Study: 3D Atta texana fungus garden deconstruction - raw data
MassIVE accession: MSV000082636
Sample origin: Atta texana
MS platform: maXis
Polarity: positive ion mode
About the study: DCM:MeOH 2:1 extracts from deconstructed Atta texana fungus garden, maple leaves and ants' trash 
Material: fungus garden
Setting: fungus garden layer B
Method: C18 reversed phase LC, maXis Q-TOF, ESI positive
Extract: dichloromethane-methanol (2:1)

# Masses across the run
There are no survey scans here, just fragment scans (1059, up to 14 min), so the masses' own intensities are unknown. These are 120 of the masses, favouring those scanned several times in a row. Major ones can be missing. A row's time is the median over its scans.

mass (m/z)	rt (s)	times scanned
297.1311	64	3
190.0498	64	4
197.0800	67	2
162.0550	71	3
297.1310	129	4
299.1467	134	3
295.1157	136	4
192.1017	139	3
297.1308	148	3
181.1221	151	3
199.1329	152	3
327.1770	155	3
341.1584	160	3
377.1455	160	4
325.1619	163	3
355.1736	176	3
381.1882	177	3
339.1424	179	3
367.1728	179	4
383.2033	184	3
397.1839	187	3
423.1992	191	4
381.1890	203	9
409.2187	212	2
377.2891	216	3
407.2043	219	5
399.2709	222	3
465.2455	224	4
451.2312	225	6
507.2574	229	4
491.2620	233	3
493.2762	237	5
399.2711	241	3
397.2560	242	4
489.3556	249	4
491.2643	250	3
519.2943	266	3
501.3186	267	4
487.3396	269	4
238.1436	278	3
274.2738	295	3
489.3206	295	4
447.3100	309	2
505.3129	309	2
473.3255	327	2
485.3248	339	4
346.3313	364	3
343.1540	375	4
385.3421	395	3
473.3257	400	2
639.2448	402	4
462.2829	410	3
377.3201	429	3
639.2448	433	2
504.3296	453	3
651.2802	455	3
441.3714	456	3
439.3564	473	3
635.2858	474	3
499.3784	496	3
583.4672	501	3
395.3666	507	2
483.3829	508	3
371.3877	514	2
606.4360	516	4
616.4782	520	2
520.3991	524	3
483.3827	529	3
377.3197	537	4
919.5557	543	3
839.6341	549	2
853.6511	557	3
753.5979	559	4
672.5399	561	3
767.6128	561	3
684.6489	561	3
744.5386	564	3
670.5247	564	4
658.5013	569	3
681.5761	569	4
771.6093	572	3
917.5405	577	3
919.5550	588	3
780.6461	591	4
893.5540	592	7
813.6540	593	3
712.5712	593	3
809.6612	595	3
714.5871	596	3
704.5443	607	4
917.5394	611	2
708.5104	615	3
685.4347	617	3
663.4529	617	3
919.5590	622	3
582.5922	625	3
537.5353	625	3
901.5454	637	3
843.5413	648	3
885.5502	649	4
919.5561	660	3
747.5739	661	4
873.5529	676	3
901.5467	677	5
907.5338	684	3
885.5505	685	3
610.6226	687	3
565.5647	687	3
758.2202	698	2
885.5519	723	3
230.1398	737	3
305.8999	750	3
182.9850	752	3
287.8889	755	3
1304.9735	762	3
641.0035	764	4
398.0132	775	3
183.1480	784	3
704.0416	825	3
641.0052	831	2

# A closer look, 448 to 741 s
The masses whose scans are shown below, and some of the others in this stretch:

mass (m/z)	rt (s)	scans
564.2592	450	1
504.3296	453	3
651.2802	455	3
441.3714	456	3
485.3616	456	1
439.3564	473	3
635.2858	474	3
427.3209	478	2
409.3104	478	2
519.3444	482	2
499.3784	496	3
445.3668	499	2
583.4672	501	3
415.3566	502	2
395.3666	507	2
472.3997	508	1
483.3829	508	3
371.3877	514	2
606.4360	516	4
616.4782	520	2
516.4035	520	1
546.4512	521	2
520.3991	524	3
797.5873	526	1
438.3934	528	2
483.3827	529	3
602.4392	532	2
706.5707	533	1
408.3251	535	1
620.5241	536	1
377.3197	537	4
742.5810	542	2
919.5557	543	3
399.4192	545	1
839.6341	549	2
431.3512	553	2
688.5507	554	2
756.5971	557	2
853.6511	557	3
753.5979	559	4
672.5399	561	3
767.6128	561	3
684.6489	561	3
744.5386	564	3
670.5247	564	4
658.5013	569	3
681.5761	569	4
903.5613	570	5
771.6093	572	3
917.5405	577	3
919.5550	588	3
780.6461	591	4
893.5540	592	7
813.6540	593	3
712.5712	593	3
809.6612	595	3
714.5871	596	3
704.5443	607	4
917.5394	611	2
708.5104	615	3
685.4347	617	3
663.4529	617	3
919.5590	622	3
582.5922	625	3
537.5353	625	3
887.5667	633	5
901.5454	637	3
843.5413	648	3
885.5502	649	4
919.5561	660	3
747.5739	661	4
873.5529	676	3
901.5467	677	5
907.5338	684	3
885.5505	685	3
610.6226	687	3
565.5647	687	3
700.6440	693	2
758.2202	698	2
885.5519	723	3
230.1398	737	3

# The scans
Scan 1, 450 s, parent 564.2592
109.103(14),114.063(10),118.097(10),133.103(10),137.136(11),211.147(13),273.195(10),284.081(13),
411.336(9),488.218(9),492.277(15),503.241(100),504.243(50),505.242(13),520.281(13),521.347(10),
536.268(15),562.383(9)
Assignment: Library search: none. Formula: undetermined. Small ions: 118.097 C4H12N3O+.

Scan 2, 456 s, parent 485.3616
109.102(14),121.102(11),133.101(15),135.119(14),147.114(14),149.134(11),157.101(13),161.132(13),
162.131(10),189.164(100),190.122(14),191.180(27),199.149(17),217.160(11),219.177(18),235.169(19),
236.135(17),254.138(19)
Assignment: Composition C31H49O4+; not identified further. Estimated probability 0.99. Class: Prenol lipids.
Peak assignments: 235.169 = C15H23O2+; 199.149 = C15H19+; 189.164 = C14H21+; 161.132 = C12H17+; 157.101 = C12H13+; 133.101 = C10H13+; 121.102 = C9H13+; 109.102 = C8H13+

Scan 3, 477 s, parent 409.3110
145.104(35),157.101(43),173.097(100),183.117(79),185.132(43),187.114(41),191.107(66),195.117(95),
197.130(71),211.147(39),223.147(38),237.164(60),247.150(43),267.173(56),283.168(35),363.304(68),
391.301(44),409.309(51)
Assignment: Composition C28H41O2+; not identified further. Estimated probability 0.93.
Peak assignments: 409.309 = precursor; 391.301 = C28H39O+ (loss of H2O); 363.304 = C27H39+ (loss of CH2O2); 283.168 = C19H23O2+ (loss of C9H18); 267.173 = C19H23O+ (loss of C9H18O); 237.164 = C18H21+ (loss of C10H20O2); 211.147 = C16H19+ (loss of C12H22O2); 195.117 = C15H15+; 191.107 = C12H15O2+; 185.132 = C14H17+; 183.117 = C14H15+; 173.097 = C12H13O+; 157.101 = C12H13+

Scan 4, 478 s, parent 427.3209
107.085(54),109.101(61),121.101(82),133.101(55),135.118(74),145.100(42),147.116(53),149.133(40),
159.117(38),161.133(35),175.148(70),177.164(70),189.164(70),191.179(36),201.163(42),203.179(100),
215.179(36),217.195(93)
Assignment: Level 3: related to the [M+H]+ ion of Betulonic acid, C=C(C)C1CCC2(C(=O)O)CCC3(C)C(CCC4C5(C)CCC(=O)C(C)(C)C5CCC43C)C12, with -C2H4 (-28.0313 Da). (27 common, 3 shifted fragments) Ion C28H43O3+, neutral C28H42O3. The scaffold is a hypothesis.
Peak assignments: 215.179 = C16H23+; 203.179 = C15H23+; 201.163 = C15H21+; 191.179 = C14H23+; 189.164 = C14H21+; 177.164 = C13H21+; 175.148 = C13H19+; 161.133 = C12H17+; 159.117 = C12H15+; 149.133 = C11H17+; 147.116 = C11H15+; 145.100 = C11H13+; 135.118 = C10H15+; 133.101 = C10H13+; 121.101 = C9H13+; 109.101 = C8H13+; 107.085 = C8H11+

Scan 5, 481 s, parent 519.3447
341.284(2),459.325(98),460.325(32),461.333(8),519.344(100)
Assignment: Composition C32H48NaO4+; not identified further. Another ion of the same compound would help confirm this. Estimated probability 0.96.

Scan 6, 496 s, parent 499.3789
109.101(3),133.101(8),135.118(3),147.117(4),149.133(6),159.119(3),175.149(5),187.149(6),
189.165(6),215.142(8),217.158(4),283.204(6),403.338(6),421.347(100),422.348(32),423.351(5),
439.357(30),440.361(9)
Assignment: Composition C32H51O4+; not identified further. Estimated probability 0.99.
Peak assignments: 439.357 = C30H47O2+ (loss of C2H4O2); 421.347 = C30H45O+ (loss of C2H6O3); 215.142 = C15H19O+; 175.149 = C13H19+; 149.133 = C11H17+; 147.117 = C11H15+; 133.101 = C10H13+

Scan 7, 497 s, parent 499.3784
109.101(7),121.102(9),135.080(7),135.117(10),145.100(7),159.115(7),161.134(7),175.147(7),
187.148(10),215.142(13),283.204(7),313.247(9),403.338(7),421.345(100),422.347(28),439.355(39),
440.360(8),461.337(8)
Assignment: Composition C32H51O4+; not identified further. Estimated probability 0.99.
Peak assignments: 439.355 = C30H47O2+ (loss of C2H4O2); 421.345 = C30H45O+ (loss of C2H6O3); 283.204 = C20H27O+; 215.142 = C15H19O+; 187.148 = C14H19+; 175.147 = C13H19+; 145.100 = C11H13+; 135.117 = C10H15+; 135.080 = C9H11O+; 121.102 = C9H13+; 109.101 = C8H13+

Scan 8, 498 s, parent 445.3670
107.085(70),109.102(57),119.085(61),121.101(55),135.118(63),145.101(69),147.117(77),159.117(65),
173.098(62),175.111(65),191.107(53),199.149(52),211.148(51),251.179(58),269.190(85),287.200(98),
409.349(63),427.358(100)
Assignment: Composition C29H49O3+; not identified further. Estimated probability 0.99.
Peak assignments: 427.358 = C29H47O2+ (loss of H2O); 287.200 = C19H27O2+ (loss of C10H22O); 211.148 = C16H19+; 191.107 = C12H15O2+; 175.111 = C12H15O+; 159.117 = C12H15+; 147.117 = C11H15+; 145.101 = C11H13+; 121.101 = C9H13+; 119.085 = C9H11+; 109.102 = C8H13+; 107.085 = C8H11+

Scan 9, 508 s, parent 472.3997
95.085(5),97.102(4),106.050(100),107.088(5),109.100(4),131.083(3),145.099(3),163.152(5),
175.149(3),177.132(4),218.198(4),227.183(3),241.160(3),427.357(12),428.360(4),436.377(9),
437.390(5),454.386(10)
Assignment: Composition C27H54NO5+; not identified further. Estimated probability 0.99.
Peak assignments: 454.386 = C27H52NO4+ (loss of H2O); 436.377 = C27H50NO3+ (loss of 2 H2O); 106.050 = C3H8NO3+; 97.102 = C7H13+; 95.085 = C7H11+

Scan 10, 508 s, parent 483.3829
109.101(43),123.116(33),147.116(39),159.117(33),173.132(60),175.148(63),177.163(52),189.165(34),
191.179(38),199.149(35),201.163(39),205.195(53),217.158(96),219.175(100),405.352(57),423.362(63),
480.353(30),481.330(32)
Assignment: Likely formula C32H50O3 ([M+H]+, ion C32H51O3+). Estimated probability 0.97. Class: Prenol lipids.
Peak assignments: 423.362 = C30H47O+ (loss of C2H4O2); 405.352 = C30H45+ (loss of C2H6O3); 219.175 = C15H23O+; 217.158 = C15H21O+; 205.195 = C15H25+; 201.163 = C15H21+; 199.149 = C15H19+; 191.179 = C14H23+; 189.165 = C14H21+; 177.163 = C13H21+; 175.148 = C13H19+; 173.132 = C13H17+; 159.117 = C12H15+; 147.116 = C11H15+; 123.116 = C9H15+; 109.101 = C8H13+

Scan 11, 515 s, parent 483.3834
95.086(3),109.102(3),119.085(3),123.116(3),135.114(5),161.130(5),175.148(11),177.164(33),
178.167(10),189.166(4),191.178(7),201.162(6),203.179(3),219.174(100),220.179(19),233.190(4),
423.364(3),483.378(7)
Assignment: Composition C32H51O3+; not identified further. Estimated probability 1.00.
Peak assignments: 219.174 = C15H23O+; 177.164 = C13H21+; 175.148 = C13H19+

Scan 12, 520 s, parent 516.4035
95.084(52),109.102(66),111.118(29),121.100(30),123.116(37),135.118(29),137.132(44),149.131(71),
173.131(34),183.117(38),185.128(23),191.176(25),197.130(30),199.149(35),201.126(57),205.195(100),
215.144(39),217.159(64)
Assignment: Composition C32H54NO4+; not identified further. Estimated probability 0.91.
Peak assignments: 217.159 = C15H21O+; 215.144 = C15H19O+; 205.195 = C15H25+; 199.149 = C15H19+; 183.117 = C14H15+; 137.132 = C10H17+; 123.116 = C9H15+; 121.100 = C9H13+; 109.102 = C8H13+; 95.084 = C7H11+

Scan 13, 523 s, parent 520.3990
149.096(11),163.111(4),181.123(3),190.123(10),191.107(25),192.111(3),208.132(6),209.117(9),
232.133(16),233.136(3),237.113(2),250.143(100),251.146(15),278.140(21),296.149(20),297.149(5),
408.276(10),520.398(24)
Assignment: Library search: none. Ranked ion formulas (unconfirmed): C31H54NO5+ 0.82. If C31H54NO5+: fragment formulas: 296.149 C15H22NO5+, 278.140 C15H20NO4+, 250.143 C14H20NO3+, 232.133 C14H18NO2+, 209.117 C12H17O3+, 208.132 C12H18NO2+, 191.107 C12H15O2+, 190.123 C12H16NO+, 149.096 C10H13O+.

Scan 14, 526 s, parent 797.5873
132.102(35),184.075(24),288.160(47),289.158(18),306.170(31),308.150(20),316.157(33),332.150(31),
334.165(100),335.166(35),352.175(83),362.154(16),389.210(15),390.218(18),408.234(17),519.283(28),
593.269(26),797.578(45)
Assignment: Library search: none. Formula: undetermined. Small ions: 132.102 C6H14NO2+.

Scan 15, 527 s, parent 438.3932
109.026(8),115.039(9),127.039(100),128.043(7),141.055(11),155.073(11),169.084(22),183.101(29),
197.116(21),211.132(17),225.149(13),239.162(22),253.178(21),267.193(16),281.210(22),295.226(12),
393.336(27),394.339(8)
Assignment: Tentative composition C27H52NO3+. A better scan would help confirm this. Estimated probability 0.81.
Peak assignments: 393.336 = C25H45O3+ (loss of C2H7N); 295.226 = C18H31O3+ (loss of C9H21N); 281.210 = C17H29O3+ (loss of C10H23N); 225.149 = C13H21O3+; 211.132 = C12H19O3+; 197.116 = C11H17O3+; 183.101 = C10H15O3+; 141.055 = C7H9O3+; 127.039 = C6H7O3+; 115.039 = C5H7O3+

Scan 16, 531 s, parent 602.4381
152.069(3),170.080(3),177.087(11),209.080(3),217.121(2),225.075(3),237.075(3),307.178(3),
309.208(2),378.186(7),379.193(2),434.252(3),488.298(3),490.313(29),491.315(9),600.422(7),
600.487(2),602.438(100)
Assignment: Tentative composition C34H61NNaO6+. Estimated probability 0.58.
Peak assignments: 602.438 = precursor; 490.313 = C26H45NNaO6+ (loss of C8H16); 488.298 = C26H43NNaO6+ (loss of C8H18); 434.252 = C22H37NNaO6+ (loss of C12H24); 237.075 = C12H13O5+; 225.075 = C11H13O5+; 217.121 = C12H18NaO2+; 209.080 = C11H13O4+; 177.087 = C9H14NaO2+; 170.080 = C8H12NO3+; 152.069 = C6H11NNaO2+

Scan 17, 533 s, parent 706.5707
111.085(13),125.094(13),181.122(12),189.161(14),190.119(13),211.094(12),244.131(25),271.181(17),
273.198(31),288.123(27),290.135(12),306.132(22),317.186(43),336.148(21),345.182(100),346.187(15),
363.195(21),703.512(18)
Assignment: Tentatively the lipid PC O-31:0 (C39H80NO7P, [M+H]+). A better scan would help confirm this. Estimated probability 0.66.
Peak assignments: 345.182 = C17H30O5P+; 317.186 = C16H30O4P+; 290.135 = C9H25NO7P+; 244.131 = C8H23NO5P+; 181.122 = C11H17O2+

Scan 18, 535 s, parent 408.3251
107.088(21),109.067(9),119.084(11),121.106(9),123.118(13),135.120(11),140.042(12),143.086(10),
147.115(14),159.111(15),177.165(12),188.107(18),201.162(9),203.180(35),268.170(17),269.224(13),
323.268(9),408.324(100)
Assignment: Tentative composition C28H42NO+. A better scan would help confirm this.

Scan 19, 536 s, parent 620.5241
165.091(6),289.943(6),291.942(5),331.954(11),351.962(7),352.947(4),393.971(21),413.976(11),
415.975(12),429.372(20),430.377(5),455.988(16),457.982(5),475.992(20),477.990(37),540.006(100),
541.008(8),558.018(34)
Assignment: Tentative composition C38H70NO5+. Much of the strong signal is not assigned to this ion.

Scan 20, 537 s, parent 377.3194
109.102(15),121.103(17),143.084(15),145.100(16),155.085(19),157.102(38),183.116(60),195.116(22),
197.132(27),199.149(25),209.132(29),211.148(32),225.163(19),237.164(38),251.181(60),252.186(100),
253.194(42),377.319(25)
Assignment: Tentative composition C28H41+. Estimated probability 0.73.
Possible structures (probability): CC(C)C(C)C=CC(C)C1CC=C2C3=C(CCC21C)C1(C)CCC(O)CC1=CC3 as [M+H-H2O]+: 0.08; CC(C)C(C)C=CC(C)C1CCC2C3=CC=C4C=CCCC4(C)C3=CCC21C as [M+H]+: 0.07; not listed: 0.85
Peak assignments: 377.319 = precursor; 253.194 = C19H25+ (loss of C9H16); 237.164 = C18H21+ (loss of C10H20); 225.163 = C17H21+ (loss of C11H20); 211.148 = C16H19+ (loss of C12H22); 209.132 = C16H17+ (loss of C12H24); 199.149 = C15H19+ (loss of C13H22); 197.132 = C15H17+ (loss of C13H24); 195.116 = C15H15+ (loss of C13H26); 183.116 = C14H15+ (loss of C14H26); 155.085 = C12H11+; 145.100 = C11H13+; 109.102 = C8H13+

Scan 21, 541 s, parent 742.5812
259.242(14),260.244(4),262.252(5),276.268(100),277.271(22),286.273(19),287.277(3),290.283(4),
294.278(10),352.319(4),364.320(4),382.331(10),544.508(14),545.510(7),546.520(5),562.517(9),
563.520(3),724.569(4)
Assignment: Lipid HexCer 36:2;O3 (C42H79NO9, [M+H]+); chains and positions are not fixed. Estimated probability 0.96.
Peak assignments: 562.517 = C36H68NO3+ (loss of C6H12O6); 544.508 = C36H66NO2+ (loss of C6H14O7); 382.331 = C23H44NO3+; 364.320 = C23H42NO2+; 294.278 = C19H36NO+; 290.283 = C20H36N+; 286.273 = C17H36NO2+; 276.268 = C19H34N+; 262.252 = C18H32N+; 259.242 = C19H31+

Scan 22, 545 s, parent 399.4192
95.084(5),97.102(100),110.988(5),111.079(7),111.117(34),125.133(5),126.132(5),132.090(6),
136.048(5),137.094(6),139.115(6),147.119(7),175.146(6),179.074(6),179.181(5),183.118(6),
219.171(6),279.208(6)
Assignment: Tentative composition C26H55O2+.

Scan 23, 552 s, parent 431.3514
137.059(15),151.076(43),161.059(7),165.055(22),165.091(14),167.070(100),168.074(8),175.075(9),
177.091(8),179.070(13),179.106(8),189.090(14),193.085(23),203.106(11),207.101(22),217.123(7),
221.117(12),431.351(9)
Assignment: Tentative composition C28H47O3+. Estimated probability 0.72.
Peak assignments: 431.351 = precursor; 221.117 = C13H17O3+; 217.123 = C14H17O2+; 207.101 = C12H15O3+; 203.106 = C13H15O2+; 193.085 = C11H13O3+; 189.090 = C12H13O2+; 179.106 = C11H15O2+; 179.070 = C10H11O3+; 177.091 = C11H13O2+; 175.075 = C11H11O2+; 167.070 = C9H11O3+; 165.091 = C10H13O2+; 165.055 = C9H9O3+; 161.059 = C10H9O2+; 151.076 = C9H11O2+; 137.059 = C8H9O2+

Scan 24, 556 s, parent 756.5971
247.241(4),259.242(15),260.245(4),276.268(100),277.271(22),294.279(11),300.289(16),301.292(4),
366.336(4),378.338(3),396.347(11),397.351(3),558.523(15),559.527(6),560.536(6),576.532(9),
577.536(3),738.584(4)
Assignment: Likely formula C43H81NO9 ([M+H]+, ion C43H82NO9+). Estimated probability 1.00. Class: Sphingolipids.
Peak assignments: 576.532 = C37H70NO3+ (loss of C6H12O6); 558.523 = C37H68NO2+ (loss of C6H14O7); 396.347 = C24H46NO3+; 300.289 = C18H38NO2+; 294.279 = C19H36NO+; 276.268 = C19H34N+; 259.242 = C19H31+; 247.241 = C18H31+

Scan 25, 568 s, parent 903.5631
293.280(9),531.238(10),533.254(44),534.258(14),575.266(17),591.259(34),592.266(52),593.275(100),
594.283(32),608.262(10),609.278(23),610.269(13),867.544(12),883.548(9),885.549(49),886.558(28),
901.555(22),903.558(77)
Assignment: Likely formula C55H74N4O7 ([M+H]+, ion C55H75N4O7+). Estimated probability 0.91. Class: Tetrapyrroles and derivatives.
Peak assignments: 886.558 = C55H74N4O6+•; 885.549 = C55H73N4O6+ (loss of H2O); 867.544 = C55H71N4O5+ (loss of 2 H2O); 610.269 = C36H38N2O7+•; 608.262 = C37H38NO7+; 594.283 = C37H40NO6+; 593.275 = C35H37N4O5+; 592.266 = C37H38NO6+; 591.259 = C35H35N4O5+; 575.266 = C35H35N4O4+

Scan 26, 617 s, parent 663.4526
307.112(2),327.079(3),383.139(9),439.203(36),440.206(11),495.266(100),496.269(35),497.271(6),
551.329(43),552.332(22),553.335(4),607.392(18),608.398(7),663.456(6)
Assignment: Level 2: Tris(2,4-di-tert-butylphenyl)phosphate | C42H63O4P | [M+H]+ | c1cc(OP(=O)(Oc2ccc(C(C)(C)C)cc2C(C)(C)C)Oc2ccc(C(C)(C)C)cc2C(C)(C)C)c(C(C)(C)C)cc1C(C)(C)C. (Organic phosphoric acids and derivatives).
Peak assignments: 663.456 = precursor; 607.392 = C38H56O4P+ (loss of C4H8); 551.329 = C34H48O4P+ (loss of C8H16); 495.266 = C30H40O4P+ (loss of C12H24); 439.203 = C26H32O4P+; 383.139 = C22H24O4P+

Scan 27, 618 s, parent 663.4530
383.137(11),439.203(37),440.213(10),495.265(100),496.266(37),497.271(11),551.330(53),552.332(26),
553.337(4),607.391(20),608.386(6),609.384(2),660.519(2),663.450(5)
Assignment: Tris(2,4-di-tert-butylphenyl)phosphate, C42H63O4P, [M+H]+, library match (level 2). SMILES C(C)(C)(C)c1cc(C(C)(C)C)ccc1OP(=O)(Oc1ccc(C(C)(C)C)cc1C(C)(C)C)Oc1ccc(C(C)(C)C)cc1C(C)(C)C.
Peak assignments: 663.450 = precursor; 607.391 = C38H56O4P+ (loss of C4H8); 551.330 = C34H48O4P+ (loss of C8H16); 495.265 = C30H40O4P+ (loss of C12H24); 439.203 = C26H32O4P+

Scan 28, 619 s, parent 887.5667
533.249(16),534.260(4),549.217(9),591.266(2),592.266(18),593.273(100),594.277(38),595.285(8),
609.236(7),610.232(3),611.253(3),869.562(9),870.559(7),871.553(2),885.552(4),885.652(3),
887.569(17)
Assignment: Likely formula C55H74N4O6 ([M+H]+, ion C55H75N4O6+). Estimated probability 0.96.
Peak assignments: 887.569 = precursor; 593.273 = C35H37N4O5+; 592.266 = C37H38NO6+; 534.260 = C30H36N3O6+; 533.249 = C30H35N3O6+•

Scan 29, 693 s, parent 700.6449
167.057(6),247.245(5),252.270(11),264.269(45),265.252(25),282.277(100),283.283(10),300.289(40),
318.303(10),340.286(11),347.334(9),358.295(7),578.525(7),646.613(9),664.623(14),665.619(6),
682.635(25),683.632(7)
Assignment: Likely formula C42H85NO6 ([M+H]+, ion C42H86NO6+). Estimated probability 0.82. Class: Sphingolipids.
Peak assignments: 682.635 = C42H84NO5+ (loss of H2O); 664.623 = C42H82NO4+ (loss of 2 H2O); 646.613 = C42H80NO3+ (loss of 3 H2O); 358.295 = C20H40NO4+; 340.286 = C20H38NO3+; 300.289 = C18H38NO2+; 282.277 = C18H36NO+; 265.252 = C18H33O+; 264.269 = C18H34N+

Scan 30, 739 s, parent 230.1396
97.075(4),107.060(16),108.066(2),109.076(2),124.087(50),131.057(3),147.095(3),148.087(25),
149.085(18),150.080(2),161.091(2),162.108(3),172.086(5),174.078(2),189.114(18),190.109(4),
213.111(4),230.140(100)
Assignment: Composition C12H16N5+; not identified further. Estimated probability 1.00. Class: Diazines.
Peak assignments: 230.140 = precursor; 190.109 = C9H12N5+ (loss of C3H4); 189.114 = C10H13N4+ (loss of C2H3N); 174.078 = C8H8N5+ (loss of C4H8); 172.086 = C10H10N3+ (loss of C2H6N2); 148.087 = C8H10N3+ (loss of C4H6N2); 124.087 = C6H10N3+ (loss of C6H6N2); 109.076 = C6H9N2+ (loss of C6H7N3); 107.060 = C6H7N2+ (loss of C6H9N3); 97.075 = C5H9N2+ (loss of C7H7N3)

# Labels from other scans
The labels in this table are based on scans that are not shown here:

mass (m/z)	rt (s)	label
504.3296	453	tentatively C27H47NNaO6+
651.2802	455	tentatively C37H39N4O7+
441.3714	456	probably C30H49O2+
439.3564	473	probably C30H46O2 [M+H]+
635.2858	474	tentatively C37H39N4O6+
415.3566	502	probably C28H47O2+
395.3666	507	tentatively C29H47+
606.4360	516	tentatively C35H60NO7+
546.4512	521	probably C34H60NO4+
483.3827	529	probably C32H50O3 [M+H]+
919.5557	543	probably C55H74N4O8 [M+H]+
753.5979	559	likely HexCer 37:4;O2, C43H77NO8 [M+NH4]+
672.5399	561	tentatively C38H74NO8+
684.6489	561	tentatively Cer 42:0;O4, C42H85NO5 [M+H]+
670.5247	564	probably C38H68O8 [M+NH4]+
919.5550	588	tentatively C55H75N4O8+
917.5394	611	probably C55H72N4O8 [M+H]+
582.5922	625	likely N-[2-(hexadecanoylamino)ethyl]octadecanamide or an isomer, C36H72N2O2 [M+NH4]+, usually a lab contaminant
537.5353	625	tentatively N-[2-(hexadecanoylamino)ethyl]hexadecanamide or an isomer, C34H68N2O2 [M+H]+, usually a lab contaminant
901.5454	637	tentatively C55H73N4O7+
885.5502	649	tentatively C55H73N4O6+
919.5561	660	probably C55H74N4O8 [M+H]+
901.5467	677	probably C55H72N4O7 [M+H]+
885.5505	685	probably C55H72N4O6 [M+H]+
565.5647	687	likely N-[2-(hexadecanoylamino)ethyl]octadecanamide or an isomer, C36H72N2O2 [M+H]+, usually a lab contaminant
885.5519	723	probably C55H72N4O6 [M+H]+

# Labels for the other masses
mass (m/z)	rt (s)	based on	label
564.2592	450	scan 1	no label
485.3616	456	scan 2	C31H49O4+
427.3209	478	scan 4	probably C28H42O3 [M+H]+
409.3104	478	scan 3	C28H41O2+
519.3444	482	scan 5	probably C32H48NaO4+
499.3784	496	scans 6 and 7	C32H51O4+
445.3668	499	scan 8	C29H49O3+
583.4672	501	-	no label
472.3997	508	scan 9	C27H54NO5+
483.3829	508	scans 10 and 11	probably C32H50O3 [M+H]+
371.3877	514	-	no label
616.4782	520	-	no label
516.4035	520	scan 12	C32H54NO4+
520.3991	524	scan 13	no label
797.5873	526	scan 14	no label
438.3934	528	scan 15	tentatively C27H52NO3+
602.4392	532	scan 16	tentatively C34H61NNaO6+
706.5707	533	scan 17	tentatively PC O-31:0, C39H80NO7P [M+H]+
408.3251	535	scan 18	tentatively C28H42NO+
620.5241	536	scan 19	tentatively C38H70NO5+ (the spectrum may be mixed)
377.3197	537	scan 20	tentatively C28H41+
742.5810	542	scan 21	HexCer 36:2;O3, C42H79NO9 [M+H]+
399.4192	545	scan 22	tentatively C26H55O2+
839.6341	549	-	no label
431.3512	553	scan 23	tentatively C28H47O3+
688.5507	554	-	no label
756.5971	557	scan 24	probably C43H81NO9 [M+H]+
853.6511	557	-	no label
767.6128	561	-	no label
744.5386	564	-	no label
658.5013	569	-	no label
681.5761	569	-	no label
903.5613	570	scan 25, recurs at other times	probably C55H74N4O7 [M+H]+ (perhaps background, or a peak's tail)
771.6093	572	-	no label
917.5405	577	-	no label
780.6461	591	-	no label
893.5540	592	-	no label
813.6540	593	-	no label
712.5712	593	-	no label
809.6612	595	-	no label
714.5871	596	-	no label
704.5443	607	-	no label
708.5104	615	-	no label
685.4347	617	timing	probably [M+Na]+ of the molecule that gives 663.4529 (putatively Tris(2,4-di-tert-butylphenyl)phosphate), usually a lab contaminant
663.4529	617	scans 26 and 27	putatively Tris(2,4-di-tert-butylphenyl)phosphate, C42H63O4P [M+H]+, usually a lab contaminant
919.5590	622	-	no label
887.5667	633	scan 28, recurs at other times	probably C55H74N4O6 [M+H]+ (perhaps background, or a peak's tail)
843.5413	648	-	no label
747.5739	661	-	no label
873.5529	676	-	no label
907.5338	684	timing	probably [M+Na]+ of the molecule that gives 885.5505 (C55H72N4O6)
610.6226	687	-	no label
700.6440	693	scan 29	probably C42H85NO6 [M+H]+
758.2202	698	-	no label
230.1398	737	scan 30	C12H16N5+

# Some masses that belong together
- At 617 s, 2 masses probably come from one molecule, putatively Tris(2,4-di-tert-butylphenyl)phosphate (C42H63O4P), usually a lab contaminant: 663.4529 [M+H]+ and 685.4347 [M+Na]+.
- At 685 s, 2 masses probably come from one molecule, C55H72N4O6: 885.5505 [M+H]+ and 907.5338 [M+Na]+.